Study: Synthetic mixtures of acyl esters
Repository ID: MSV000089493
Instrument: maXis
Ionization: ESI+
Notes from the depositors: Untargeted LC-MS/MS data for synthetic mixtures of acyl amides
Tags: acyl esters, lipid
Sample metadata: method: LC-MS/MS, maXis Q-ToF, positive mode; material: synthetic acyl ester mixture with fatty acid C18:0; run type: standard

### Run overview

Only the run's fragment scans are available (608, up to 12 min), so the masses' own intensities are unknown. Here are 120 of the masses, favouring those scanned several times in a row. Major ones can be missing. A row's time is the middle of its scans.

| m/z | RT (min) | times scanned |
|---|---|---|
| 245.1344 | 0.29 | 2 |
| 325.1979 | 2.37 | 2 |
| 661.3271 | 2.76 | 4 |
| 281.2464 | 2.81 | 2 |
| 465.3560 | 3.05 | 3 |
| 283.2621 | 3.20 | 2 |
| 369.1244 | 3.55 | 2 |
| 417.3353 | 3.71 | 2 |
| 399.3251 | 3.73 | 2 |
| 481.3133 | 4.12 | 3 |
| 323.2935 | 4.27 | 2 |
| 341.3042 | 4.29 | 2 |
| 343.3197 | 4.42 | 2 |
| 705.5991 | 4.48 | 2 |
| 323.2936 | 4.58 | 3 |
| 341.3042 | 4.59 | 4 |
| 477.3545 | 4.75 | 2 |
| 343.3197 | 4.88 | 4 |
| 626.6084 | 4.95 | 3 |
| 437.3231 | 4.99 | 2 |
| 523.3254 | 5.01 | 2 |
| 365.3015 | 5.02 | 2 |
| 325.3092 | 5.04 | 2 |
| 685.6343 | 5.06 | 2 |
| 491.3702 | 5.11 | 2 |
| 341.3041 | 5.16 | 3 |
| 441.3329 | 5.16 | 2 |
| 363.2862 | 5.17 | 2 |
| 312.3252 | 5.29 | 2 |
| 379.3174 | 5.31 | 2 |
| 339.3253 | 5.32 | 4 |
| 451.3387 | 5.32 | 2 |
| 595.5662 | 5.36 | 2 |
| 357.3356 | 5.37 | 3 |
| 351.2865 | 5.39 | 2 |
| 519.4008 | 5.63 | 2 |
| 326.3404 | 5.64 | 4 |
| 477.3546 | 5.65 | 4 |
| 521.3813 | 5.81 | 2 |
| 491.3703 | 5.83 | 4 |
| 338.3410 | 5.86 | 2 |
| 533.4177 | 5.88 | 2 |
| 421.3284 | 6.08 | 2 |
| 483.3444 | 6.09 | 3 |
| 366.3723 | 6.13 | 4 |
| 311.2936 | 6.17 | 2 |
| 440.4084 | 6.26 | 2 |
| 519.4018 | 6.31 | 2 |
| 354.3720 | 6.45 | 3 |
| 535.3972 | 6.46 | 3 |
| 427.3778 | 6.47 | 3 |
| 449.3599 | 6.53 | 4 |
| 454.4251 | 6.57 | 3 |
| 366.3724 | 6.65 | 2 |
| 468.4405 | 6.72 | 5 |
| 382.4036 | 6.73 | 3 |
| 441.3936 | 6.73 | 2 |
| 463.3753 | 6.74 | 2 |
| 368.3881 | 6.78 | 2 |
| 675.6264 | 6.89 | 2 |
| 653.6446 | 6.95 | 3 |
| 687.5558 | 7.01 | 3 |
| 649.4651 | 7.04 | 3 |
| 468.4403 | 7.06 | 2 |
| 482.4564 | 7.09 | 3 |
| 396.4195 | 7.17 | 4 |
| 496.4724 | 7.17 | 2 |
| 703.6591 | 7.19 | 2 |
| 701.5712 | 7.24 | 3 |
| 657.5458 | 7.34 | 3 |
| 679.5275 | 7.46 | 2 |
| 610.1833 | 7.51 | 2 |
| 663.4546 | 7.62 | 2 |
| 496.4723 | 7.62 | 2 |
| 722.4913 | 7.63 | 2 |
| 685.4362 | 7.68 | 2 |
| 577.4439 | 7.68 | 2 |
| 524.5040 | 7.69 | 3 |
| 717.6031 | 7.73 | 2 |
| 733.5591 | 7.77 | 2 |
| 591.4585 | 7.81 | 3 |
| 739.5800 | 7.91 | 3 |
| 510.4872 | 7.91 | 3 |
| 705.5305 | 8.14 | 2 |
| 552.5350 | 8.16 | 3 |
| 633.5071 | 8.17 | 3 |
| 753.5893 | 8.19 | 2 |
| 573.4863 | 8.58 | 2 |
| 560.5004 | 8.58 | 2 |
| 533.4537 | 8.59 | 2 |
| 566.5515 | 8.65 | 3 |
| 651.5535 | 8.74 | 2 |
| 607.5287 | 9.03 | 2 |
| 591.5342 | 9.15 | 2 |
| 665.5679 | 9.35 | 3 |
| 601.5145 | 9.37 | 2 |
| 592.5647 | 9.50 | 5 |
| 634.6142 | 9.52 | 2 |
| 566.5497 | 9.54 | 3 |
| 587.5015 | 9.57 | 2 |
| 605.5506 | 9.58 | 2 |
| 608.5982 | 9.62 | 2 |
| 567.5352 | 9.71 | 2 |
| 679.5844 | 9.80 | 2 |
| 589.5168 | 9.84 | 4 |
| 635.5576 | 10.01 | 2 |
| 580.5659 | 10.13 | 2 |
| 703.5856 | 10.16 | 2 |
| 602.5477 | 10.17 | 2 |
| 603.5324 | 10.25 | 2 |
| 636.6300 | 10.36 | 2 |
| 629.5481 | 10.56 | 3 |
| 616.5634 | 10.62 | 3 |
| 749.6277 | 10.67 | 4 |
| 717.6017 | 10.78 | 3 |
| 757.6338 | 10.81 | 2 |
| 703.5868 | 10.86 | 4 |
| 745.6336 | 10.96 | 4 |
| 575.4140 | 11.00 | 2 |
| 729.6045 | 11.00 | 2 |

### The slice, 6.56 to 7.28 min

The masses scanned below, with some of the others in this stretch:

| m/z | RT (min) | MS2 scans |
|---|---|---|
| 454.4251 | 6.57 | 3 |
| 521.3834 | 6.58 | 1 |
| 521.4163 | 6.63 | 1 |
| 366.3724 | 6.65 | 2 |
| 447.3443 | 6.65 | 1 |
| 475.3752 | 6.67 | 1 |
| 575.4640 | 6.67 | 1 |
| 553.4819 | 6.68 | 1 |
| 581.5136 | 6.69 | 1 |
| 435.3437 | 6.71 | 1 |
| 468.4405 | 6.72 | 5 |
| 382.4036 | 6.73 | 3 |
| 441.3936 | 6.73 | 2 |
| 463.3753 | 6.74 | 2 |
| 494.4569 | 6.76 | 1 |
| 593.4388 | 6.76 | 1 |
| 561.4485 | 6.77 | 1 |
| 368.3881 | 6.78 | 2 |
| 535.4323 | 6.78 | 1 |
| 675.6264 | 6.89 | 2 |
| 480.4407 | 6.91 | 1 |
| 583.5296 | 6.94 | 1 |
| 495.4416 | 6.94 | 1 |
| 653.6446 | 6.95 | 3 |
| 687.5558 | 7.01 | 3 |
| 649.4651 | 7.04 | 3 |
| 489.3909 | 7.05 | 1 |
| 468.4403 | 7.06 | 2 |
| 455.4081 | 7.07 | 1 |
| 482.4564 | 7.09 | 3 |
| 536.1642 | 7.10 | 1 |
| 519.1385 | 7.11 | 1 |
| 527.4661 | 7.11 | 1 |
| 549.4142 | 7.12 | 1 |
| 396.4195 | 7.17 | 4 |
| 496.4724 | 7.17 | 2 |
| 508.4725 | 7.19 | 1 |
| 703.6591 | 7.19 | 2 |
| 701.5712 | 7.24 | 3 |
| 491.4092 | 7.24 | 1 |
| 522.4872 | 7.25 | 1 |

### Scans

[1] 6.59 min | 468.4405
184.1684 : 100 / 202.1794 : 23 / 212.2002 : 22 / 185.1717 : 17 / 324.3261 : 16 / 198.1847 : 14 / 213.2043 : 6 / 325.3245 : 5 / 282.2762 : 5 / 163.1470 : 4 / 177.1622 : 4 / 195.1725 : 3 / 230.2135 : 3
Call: Likely formula C29H57NO3 ([M+H]+, ion C29H58NO3+). Estimated probability 0.92. Likely class: Fatty Acyls.
Structure candidates for C29H57NO3 [M+H]+, most likely first:
  CCCCCCCCCCCCCCCCCC(=O)NCCCCCCCCCCC(=O)O (in silico): 13%
  [6-(2-methylbutylamino)-6-oxohexyl] octadecanoate, CCCCCCCCCCCCCCCCCC(=O)OCCCCCC(=O)NCC(C)CC: 4%
  2-(octadecanoylamino)undecanoic acid, CCCCCCCCCCCCCCCCCC(=O)NC(CCCCCCCCC)C(=O)O: 3%
  something else: 80%
Assigned peaks:
  184.1684 = C11H22NO+
  198.1847 = C12H24NO+
  202.1794 = C11H24NO2+
  212.2002 = C13H26NO+
  282.2762 = C18H36NO+

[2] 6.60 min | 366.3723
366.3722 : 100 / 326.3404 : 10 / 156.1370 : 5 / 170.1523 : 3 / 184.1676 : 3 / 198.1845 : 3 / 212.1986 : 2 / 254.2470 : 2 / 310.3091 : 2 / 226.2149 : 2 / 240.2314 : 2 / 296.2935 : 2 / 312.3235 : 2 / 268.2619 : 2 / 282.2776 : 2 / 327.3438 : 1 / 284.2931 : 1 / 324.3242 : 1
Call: [M+H]+ of C24H47NO; a weak lead is N-pentylnonadec-9-enamide, CCCCCCCCCC=CCCCCCCCC(=O)NCCCCC or something close to it. Estimated probability 0.51. Likely class: Fatty Acyls.
Assigned peaks:
  156.1370 = C9H18NO+
  170.1523 = C10H20NO+
  184.1676 = C11H22NO+
  198.1845 = C12H24NO+
  212.1986 = C13H26NO+
  226.2149 = C14H28NO+
  240.2314 = C15H30NO+
  254.2470 = C16H32NO+
  268.2619 = C17H34NO+
  282.2776 = C18H36NO+
  284.2931 = C18H38NO+
  296.2935 = C19H38NO+
  310.3091 = C20H40NO+
  312.3235 = C20H42NO+
  324.3242 = C21H42NO+
  326.3404 = C21H44NO+
  366.3722 = precursor

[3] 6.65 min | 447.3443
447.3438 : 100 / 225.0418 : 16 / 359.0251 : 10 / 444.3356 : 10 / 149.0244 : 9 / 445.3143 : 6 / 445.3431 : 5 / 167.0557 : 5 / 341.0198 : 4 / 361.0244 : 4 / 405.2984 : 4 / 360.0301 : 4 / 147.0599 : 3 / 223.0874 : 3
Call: Likely siloxane background ion. Estimated probability 0.95.

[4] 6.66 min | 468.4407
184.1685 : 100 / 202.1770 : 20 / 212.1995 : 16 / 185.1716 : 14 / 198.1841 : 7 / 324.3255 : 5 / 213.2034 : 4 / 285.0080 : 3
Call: Likely formula C29H57NO3 ([M+H]+, ion C29H58NO3+). Estimated probability 0.89. Likely class: Fatty Acyls. This scan alone may not settle the call.
Assigned peaks:
  184.1685 = C11H22NO+
  198.1841 = C12H24NO+
  212.1995 = C13H26NO+

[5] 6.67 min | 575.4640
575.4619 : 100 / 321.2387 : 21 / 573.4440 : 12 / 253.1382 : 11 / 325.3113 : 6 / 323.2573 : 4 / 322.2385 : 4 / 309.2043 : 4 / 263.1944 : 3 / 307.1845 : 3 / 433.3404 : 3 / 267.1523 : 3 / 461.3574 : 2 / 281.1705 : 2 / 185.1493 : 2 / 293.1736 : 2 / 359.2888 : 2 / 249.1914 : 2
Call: Ion formula probably C36H63O5+. This scan alone may not settle the call.

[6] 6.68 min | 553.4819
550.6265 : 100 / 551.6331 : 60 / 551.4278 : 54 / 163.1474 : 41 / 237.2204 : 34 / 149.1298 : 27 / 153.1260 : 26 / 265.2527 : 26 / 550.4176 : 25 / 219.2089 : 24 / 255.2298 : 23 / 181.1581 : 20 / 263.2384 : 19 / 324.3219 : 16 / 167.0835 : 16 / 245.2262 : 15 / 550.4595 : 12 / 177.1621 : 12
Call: By mass alone: 163.1474 C12H19+. No confident formula. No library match.

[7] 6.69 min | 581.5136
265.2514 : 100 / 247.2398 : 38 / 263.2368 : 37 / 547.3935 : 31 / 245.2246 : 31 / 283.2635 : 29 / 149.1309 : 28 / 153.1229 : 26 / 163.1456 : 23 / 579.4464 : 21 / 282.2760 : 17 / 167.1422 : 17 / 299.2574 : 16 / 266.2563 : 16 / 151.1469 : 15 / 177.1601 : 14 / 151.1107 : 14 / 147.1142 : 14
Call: Likely formula C36H68O5 ([M+H]+, ion C36H69O5+). Estimated probability 0.73. Likely class: Fatty Acyls.
Structure candidates for C36H68O5 [M+H]+, most likely first:
  12-(12-hydroxyoctadecanoyloxy)octadec-9-enoic acid, CCCCCCC(O)CCCCCCCCCCC(=O)OC(CC=CCCCCCCCC(=O)O)CCCCCC: 12%
  [(Z,12R)-12-hydroxyoctadec-9-enoyl] 12-hydroxyoctadecanoate, CCCCCCC(O)CC=CCCCCCCCC(=O)OC(=O)CCCCCCCCCCC(O)CCCCCC: 5%
  10-[(E)-17-carboxyheptadec-6-en-9-yl]oxyoctadecanoic acid, CCCCCC=CCC(CCCCCCCCC(=O)O)OC(CCCCCCCC)CCCCCCCCC(=O)O: 4%
  something else: 79%
Assigned peaks:
  149.1309 = C11H17+
  151.1107 = C10H15O+
  151.1469 = C11H19+
  167.1422 = C11H19O+
  245.2246 = C18H29+
  247.2398 = C18H31+
  265.2514 = C18H33O+
  299.2574 = C18H35O3+

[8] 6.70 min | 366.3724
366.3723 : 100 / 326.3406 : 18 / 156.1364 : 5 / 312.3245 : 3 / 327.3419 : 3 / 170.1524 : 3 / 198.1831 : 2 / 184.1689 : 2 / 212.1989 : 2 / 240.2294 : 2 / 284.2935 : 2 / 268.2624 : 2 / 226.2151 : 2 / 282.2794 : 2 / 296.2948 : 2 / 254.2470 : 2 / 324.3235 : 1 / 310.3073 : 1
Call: [M+H]+ of C24H47NO; a weak lead is N-pentylnonadec-9-enamide, CCCCCCCCCC=CCCCCCCCC(=O)NCCCCC or something close to it. Estimated probability 0.51. Likely class: Fatty Acyls.
Assigned peaks:
  156.1364 = C9H18NO+
  170.1524 = C10H20NO+
  184.1689 = C11H22NO+
  198.1831 = C12H24NO+
  212.1989 = C13H26NO+
  226.2151 = C14H28NO+
  240.2294 = C15H30NO+
  254.2470 = C16H32NO+
  268.2624 = C17H34NO+
  284.2935 = C18H38NO+
  310.3073 = C20H40NO+
  312.3245 = C20H42NO+
  324.3235 = C21H42NO+
  326.3406 = C21H44NO+
  366.3723 = precursor

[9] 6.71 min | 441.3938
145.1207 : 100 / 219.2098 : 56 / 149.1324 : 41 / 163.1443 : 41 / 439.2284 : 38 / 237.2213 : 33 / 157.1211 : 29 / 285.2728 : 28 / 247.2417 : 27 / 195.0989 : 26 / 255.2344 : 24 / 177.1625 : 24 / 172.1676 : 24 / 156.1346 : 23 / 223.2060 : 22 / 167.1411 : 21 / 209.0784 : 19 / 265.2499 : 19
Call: Likely formula C27H52O4 ([M+H]+, ion C27H53O4+).

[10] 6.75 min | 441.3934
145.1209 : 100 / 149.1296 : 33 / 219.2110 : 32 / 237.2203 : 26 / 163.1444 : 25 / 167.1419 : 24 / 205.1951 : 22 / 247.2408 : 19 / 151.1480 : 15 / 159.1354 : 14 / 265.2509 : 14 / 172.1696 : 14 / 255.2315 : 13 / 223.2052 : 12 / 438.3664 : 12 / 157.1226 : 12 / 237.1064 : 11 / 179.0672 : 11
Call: Composition C27H53O4+; not identified further. This scan alone may not settle the call.

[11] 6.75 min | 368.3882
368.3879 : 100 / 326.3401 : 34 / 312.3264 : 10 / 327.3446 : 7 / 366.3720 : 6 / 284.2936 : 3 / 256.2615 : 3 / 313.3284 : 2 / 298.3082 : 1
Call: Composition C24H50NO+; not identified further. This scan alone may not settle the call. Estimated probability 0.95.
Assigned peaks:
  256.2615 = C16H34NO+
  284.2936 = C18H38NO+
  298.3082 = C19H40NO+
  326.3401 = C21H44NO+
  368.3879 = precursor

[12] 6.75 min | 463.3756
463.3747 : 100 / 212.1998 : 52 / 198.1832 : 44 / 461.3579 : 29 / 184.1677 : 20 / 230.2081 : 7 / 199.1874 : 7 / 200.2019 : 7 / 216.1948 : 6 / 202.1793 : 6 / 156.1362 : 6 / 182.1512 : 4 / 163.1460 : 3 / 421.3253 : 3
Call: Comes out with scan 9, and the two masses fit one molecule, C27H52O4, as [M+H]+ there and [M+Na]+ here. So this ion is probably C27H52NaO4+.

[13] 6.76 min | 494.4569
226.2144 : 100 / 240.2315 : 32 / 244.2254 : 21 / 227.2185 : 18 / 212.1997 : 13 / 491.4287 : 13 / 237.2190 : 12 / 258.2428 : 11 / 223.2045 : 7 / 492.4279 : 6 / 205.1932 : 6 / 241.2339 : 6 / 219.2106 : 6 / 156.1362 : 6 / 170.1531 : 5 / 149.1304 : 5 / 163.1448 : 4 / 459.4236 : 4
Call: Ion formula probably C31H60NO3+. Estimated probability 0.65.
Assigned peaks:
  149.1304 = C11H17+
  156.1362 = C9H18NO+
  170.1531 = C10H20NO+
  205.1932 = C15H25+
  212.1997 = C13H26NO+
  223.2045 = C15H27O+
  226.2144 = C14H28NO+
  237.2190 = C16H29O+
  240.2315 = C15H30NO+
  244.2254 = C14H30NO2+

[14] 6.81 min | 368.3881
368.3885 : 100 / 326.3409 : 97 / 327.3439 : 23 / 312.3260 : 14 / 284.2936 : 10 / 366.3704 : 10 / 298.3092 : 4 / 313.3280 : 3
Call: Ranked ion formulas (unconfirmed): C24H50NO+ 0.82. If right, neutral C24H49NO, [M+H]+. Assuming C24H50NO+: peaks explained: 326.3409 C21H44NO+, 298.3092 C19H40NO+, 284.2936 C18H38NO+. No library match.

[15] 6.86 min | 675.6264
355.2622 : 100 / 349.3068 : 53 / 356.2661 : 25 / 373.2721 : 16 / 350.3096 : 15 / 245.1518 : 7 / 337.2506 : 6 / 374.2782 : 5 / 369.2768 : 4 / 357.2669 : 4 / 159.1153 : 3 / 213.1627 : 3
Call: Ion formula probably C42H84NaO4+.

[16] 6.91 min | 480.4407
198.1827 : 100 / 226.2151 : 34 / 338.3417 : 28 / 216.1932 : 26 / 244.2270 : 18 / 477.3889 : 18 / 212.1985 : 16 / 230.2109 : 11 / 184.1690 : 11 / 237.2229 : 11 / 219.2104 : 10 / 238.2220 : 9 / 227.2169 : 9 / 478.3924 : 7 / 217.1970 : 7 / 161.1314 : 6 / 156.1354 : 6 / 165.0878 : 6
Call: Ion formula probably C30H58NO3+. This scan alone may not settle the call.

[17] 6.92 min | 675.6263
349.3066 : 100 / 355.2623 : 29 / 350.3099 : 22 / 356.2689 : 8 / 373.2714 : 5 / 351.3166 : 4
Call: Ion formula probably C42H84NaO4+. Estimated probability 0.78.

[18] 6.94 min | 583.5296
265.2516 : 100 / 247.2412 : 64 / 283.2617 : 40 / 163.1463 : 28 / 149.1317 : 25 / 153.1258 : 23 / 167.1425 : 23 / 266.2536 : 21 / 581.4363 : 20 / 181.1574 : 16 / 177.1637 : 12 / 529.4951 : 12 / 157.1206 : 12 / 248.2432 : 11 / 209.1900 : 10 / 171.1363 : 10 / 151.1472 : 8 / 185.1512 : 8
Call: [M+H]+ of C36H70O5; a weak lead is 12-(12-hydroxyoctadecanoyloxy)octadecanoic acid, CCCCCCC(O)CCCCCCCCCCC(=O)OC(CCCCCC)CCCCCCCCCCC(=O)O or something close to it. Estimated probability 0.52.
Structure candidates for C36H70O5 [M+H]+, most likely first:
  12-(12-hydroxyoctadecanoyloxy)octadecanoic acid, CCCCCCC(O)CCCCCCCCCCC(=O)OC(CCCCCC)CCCCCCCCCCC(=O)O: 23%
  12-(7-hydroxyoctadecanoyloxy)octadecanoic acid, CCCCCCCCCCCC(O)CCCCCC(=O)OC(CCCCCC)CCCCCCCCCCC(=O)O: 8%
  2-(12-hydroxyoctadecanoyloxy)octadecanoic acid, CCCCCCCCCCCCCCCCC(OC(=O)CCCCCCCCCCC(O)CCCCCC)C(=O)O: 8%
  2-(18-hydroxyoctadecanoyloxy)octadecanoic acid, CCCCCCCCCCCCCCCCC(OC(=O)CCCCCCCCCCCCCCCCCO)C(=O)O: 4%
  something else: 57%
Assigned peaks:
  149.1317 = C11H17+
  151.1472 = C11H19+
  153.1258 = C10H17O+
  157.1206 = C9H17O2+
  163.1463 = C12H19+
  167.1425 = C11H19O+
  171.1363 = C10H19O2+
  181.1574 = C12H21O+
  247.2412 = C18H31+
  265.2516 = C18H33O+
  283.2617 = C18H35O2+
  529.4951 = C36H65O2+

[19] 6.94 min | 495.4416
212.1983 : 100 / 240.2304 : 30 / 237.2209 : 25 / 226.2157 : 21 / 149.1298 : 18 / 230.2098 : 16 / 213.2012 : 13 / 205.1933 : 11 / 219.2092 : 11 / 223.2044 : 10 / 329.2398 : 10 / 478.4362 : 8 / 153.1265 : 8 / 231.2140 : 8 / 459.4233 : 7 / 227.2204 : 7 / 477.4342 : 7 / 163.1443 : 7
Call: Composition C31H59O4+; not identified further. Much of the strong signal is not assigned to this ion.

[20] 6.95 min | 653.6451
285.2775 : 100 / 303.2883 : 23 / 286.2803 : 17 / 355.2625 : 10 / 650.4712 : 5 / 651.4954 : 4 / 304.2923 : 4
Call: Composition C42H85O4+; not identified further. Estimated probability 0.99.
Assigned peaks:
  285.2775 = C18H37O2+
  303.2883 = C18H39O3+

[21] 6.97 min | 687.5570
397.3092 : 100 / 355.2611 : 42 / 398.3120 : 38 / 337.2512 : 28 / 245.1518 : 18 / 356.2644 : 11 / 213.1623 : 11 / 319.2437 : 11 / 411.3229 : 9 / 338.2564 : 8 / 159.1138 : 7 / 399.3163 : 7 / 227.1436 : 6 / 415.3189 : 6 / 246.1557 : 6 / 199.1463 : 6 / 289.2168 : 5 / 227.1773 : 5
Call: Composition C43H75O6+; not identified further.

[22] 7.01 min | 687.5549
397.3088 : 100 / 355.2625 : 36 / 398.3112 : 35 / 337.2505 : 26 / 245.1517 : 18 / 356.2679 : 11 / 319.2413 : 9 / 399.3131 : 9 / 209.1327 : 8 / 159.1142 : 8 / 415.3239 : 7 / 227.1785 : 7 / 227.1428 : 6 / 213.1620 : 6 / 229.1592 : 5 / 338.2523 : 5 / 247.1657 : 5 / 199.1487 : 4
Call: Likely formula C43H74O6 ([M+H]+, ion C43H75O6+). Estimated probability 0.98. Likely class: Steroids and steroid derivatives.
Structure candidates for C43H74O6 [M+H]+, most likely first:
  CCCCCCCCCC=CCCCCCCCC(=O)OC1CCC2(C)C(C1)CC(O)C1C2CC(O)C2(C)C(C(C)CCC(=O)O)CCC12 (in silico): 8%
  CCCCCCC=CCCCCCCCC(=O)OC1CCC2(C)C(C1)CC(O)C1C2CC(O)C2(C)C(C(C)CCC(=O)OC(C)C)CCC12 (in silico): 5%
  something else: 87%
Assigned peaks:
  213.1620 = C16H21+
  227.1785 = C17H23+
  245.1517 = C16H21O2+
  337.2505 = C24H33O+
  397.3088 = C27H41O2+

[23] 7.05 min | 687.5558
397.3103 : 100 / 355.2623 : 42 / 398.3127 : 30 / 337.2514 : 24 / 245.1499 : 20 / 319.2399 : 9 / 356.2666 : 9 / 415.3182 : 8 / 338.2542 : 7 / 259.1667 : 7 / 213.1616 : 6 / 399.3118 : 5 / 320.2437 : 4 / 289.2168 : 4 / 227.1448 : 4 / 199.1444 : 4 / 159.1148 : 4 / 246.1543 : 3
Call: Composition C43H75O6+; not identified further.

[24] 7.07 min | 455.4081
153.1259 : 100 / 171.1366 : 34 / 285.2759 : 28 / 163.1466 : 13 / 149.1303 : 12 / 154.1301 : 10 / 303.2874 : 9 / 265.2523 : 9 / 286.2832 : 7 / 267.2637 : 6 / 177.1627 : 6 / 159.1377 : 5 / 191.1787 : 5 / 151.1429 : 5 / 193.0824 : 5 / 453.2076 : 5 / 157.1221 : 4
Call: Ion formula probably C28H55O4+. Estimated probability 0.66. Likely class: Fatty Acyls.
Assigned peaks:
  153.1259 = C10H17O+
  157.1221 = C9H17O2+
  159.1377 = C9H19O2+
  163.1466 = C12H19+
  171.1366 = C10H19O2+
  177.1627 = C13H21+
  191.1787 = C14H23+
  285.2759 = C18H37O2+
  303.2874 = C18H39O3+

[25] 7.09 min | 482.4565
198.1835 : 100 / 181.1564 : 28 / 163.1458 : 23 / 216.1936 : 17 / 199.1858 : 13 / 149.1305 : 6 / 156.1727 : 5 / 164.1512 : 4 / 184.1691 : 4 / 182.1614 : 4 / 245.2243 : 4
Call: Ion formula probably C30H60NO3+. This scan alone may not settle the call. Estimated probability 0.88.
Assigned peaks:
  149.1305 = C11H17+
  156.1727 = C10H22N+
  181.1564 = C12H21O+
  184.1691 = C11H22NO+
  198.1835 = C12H24NO+
  216.1936 = C12H26NO2+

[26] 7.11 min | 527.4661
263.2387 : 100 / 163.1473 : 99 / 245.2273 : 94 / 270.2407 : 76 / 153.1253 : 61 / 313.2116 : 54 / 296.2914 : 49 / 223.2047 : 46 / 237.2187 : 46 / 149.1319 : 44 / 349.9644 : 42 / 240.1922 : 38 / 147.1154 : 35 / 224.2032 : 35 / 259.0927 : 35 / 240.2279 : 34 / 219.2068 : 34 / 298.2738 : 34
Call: Ion formula probably C32H63O5+.

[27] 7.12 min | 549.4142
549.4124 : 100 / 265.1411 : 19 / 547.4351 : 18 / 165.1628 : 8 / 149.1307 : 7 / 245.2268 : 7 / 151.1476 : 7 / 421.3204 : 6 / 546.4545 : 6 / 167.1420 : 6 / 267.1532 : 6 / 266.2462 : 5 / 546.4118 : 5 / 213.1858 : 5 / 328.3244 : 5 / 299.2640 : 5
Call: Ion formula probably C33H57O6+.

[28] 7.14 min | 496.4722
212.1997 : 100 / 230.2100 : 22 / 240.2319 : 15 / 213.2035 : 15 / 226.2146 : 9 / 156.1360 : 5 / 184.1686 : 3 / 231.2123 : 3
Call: Composition C31H62NO3+; not identified further. Estimated probability 0.99. Likely class: Fatty Acyls.
Assigned peaks:
  212.1997 = C13H26NO+
  226.2146 = C14H28NO+
  230.2100 = C13H28NO2+

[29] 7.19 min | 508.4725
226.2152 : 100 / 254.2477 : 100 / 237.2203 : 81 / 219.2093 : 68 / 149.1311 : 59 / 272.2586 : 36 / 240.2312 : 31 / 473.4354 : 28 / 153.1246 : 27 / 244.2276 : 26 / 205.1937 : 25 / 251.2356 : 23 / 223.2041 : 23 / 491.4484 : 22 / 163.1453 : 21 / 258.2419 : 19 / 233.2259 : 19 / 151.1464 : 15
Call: Ion formula probably C32H62NO3+. Estimated probability 0.81.
Assigned peaks:
  149.1311 = C11H17+
  151.1464 = C11H19+
  205.1937 = C15H25+
  219.2093 = C16H27+
  223.2041 = C15H27O+
  226.2152 = C14H28NO+
  237.2203 = C16H29O+
  240.2312 = C15H30NO+
  251.2356 = C17H31O+
  258.2419 = C15H32NO2+

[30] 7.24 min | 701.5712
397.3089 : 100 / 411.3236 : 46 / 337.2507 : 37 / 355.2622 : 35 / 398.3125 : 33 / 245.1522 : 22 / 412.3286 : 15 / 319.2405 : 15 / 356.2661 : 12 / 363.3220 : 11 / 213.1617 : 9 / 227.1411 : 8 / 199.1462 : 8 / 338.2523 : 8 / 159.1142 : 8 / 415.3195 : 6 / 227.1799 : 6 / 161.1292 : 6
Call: [M+H]+ of C44H76O6: CCCCCCCCC=CCCCCCCCCCC(=O)OC1CCC2(C)C(C1)CC(O)C1C2CC(O)C2(C)C(C(C)CCC(=O)O)CCC12, or an isomer much like it. Estimated probability 0.93. Likely class: Steroids and steroid derivatives.
Assigned peaks:
  199.1462 = C15H19+
  213.1617 = C16H21+
  227.1411 = C16H19O+
  245.1522 = C16H21O2+
  319.2405 = C24H31+
  337.2507 = C24H33O+
  355.2622 = C24H35O2+
  363.3220 = C24H43O2+
  397.3089 = C27H41O2+
  411.3236 = C28H43O2+
  415.3195 = C27H43O3+

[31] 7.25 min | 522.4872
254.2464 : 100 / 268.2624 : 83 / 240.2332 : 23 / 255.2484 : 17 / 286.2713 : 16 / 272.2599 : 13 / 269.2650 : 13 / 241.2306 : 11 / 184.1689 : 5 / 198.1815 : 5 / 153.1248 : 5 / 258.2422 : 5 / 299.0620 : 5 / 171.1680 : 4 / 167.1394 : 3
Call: Ion formula probably C33H64NO3+. Estimated probability 0.55.
Assigned peaks:
  184.1689 = C11H22NO+
  254.2464 = C16H32NO+
  268.2624 = C17H34NO+
  286.2713 = C17H36NO2+

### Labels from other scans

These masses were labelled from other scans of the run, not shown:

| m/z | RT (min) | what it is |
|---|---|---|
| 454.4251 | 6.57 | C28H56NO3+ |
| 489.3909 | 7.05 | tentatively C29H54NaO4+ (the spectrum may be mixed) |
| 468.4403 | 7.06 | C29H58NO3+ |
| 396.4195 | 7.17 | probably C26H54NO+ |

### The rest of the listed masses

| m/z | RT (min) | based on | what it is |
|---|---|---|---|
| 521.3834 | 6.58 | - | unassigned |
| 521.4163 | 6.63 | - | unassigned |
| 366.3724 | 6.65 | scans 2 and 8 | tentatively N-pentylnonadec-9-enamide or an isomer, C24H47NO [M+H]+ |
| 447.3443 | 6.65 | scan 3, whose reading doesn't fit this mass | unassigned |
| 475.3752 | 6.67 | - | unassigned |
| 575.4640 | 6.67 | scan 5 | tentatively C36H63O5+ |
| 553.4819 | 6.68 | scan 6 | unassigned |
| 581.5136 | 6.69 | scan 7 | probably C36H68O5 [M+H]+ |
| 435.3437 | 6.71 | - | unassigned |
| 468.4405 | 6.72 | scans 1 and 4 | probably C29H57NO3 [M+H]+ |
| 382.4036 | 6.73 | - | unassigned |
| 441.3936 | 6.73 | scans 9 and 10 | probably C27H52O4 [M+H]+ |
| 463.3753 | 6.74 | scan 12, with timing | probably [M+Na]+ of the molecule that gives 441.3936 (C27H52O4) |
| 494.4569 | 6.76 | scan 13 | tentatively C31H60NO3+ |
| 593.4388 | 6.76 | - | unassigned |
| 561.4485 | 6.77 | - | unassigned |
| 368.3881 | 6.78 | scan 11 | probably C24H50NO+ |
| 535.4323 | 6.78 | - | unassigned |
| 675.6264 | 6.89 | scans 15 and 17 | tentatively C42H84NaO4+ |
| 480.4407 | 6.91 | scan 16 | tentatively C30H58NO3+ |
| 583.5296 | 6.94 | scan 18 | tentatively 12-(12-hydroxyoctadecanoyloxy)octadecanoic acid or an isomer, C36H70O5 [M+H]+, usually a lab contaminant |
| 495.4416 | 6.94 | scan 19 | probably C31H59O4+ (the spectrum may be mixed) |
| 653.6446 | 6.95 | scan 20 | C42H85O4+ |
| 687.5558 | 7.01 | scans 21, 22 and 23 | probably C43H74O6 [M+H]+ |
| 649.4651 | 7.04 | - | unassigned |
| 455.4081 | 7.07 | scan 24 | tentatively C28H55O4+ |
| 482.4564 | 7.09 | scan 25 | tentatively C30H60NO3+ |
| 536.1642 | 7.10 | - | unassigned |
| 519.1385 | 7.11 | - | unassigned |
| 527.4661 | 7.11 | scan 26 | tentatively C32H63O5+ |
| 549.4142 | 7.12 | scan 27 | tentatively C33H57O6+ |
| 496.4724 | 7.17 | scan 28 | C31H62NO3+ |
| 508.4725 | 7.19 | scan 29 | tentatively C32H62NO3+ |
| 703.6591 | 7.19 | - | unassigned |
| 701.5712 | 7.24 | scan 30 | CCCCCCCCC=CCCCCCCCCCC(=O)OC1CCC2(C)C(C1)CC(O)C1C2CC(O)C2(C)C(C(C)CCC(=O)O)CCC12 or an isomer, C44H76O6 [M+H]+ |
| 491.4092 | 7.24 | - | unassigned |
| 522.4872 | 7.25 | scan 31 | tentatively C33H64NO3+ |

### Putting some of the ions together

- At 6.73 min, 2 masses probably come from one molecule, C27H52O4: 441.3936 [M+H]+ and 463.3753 [M+Na]+.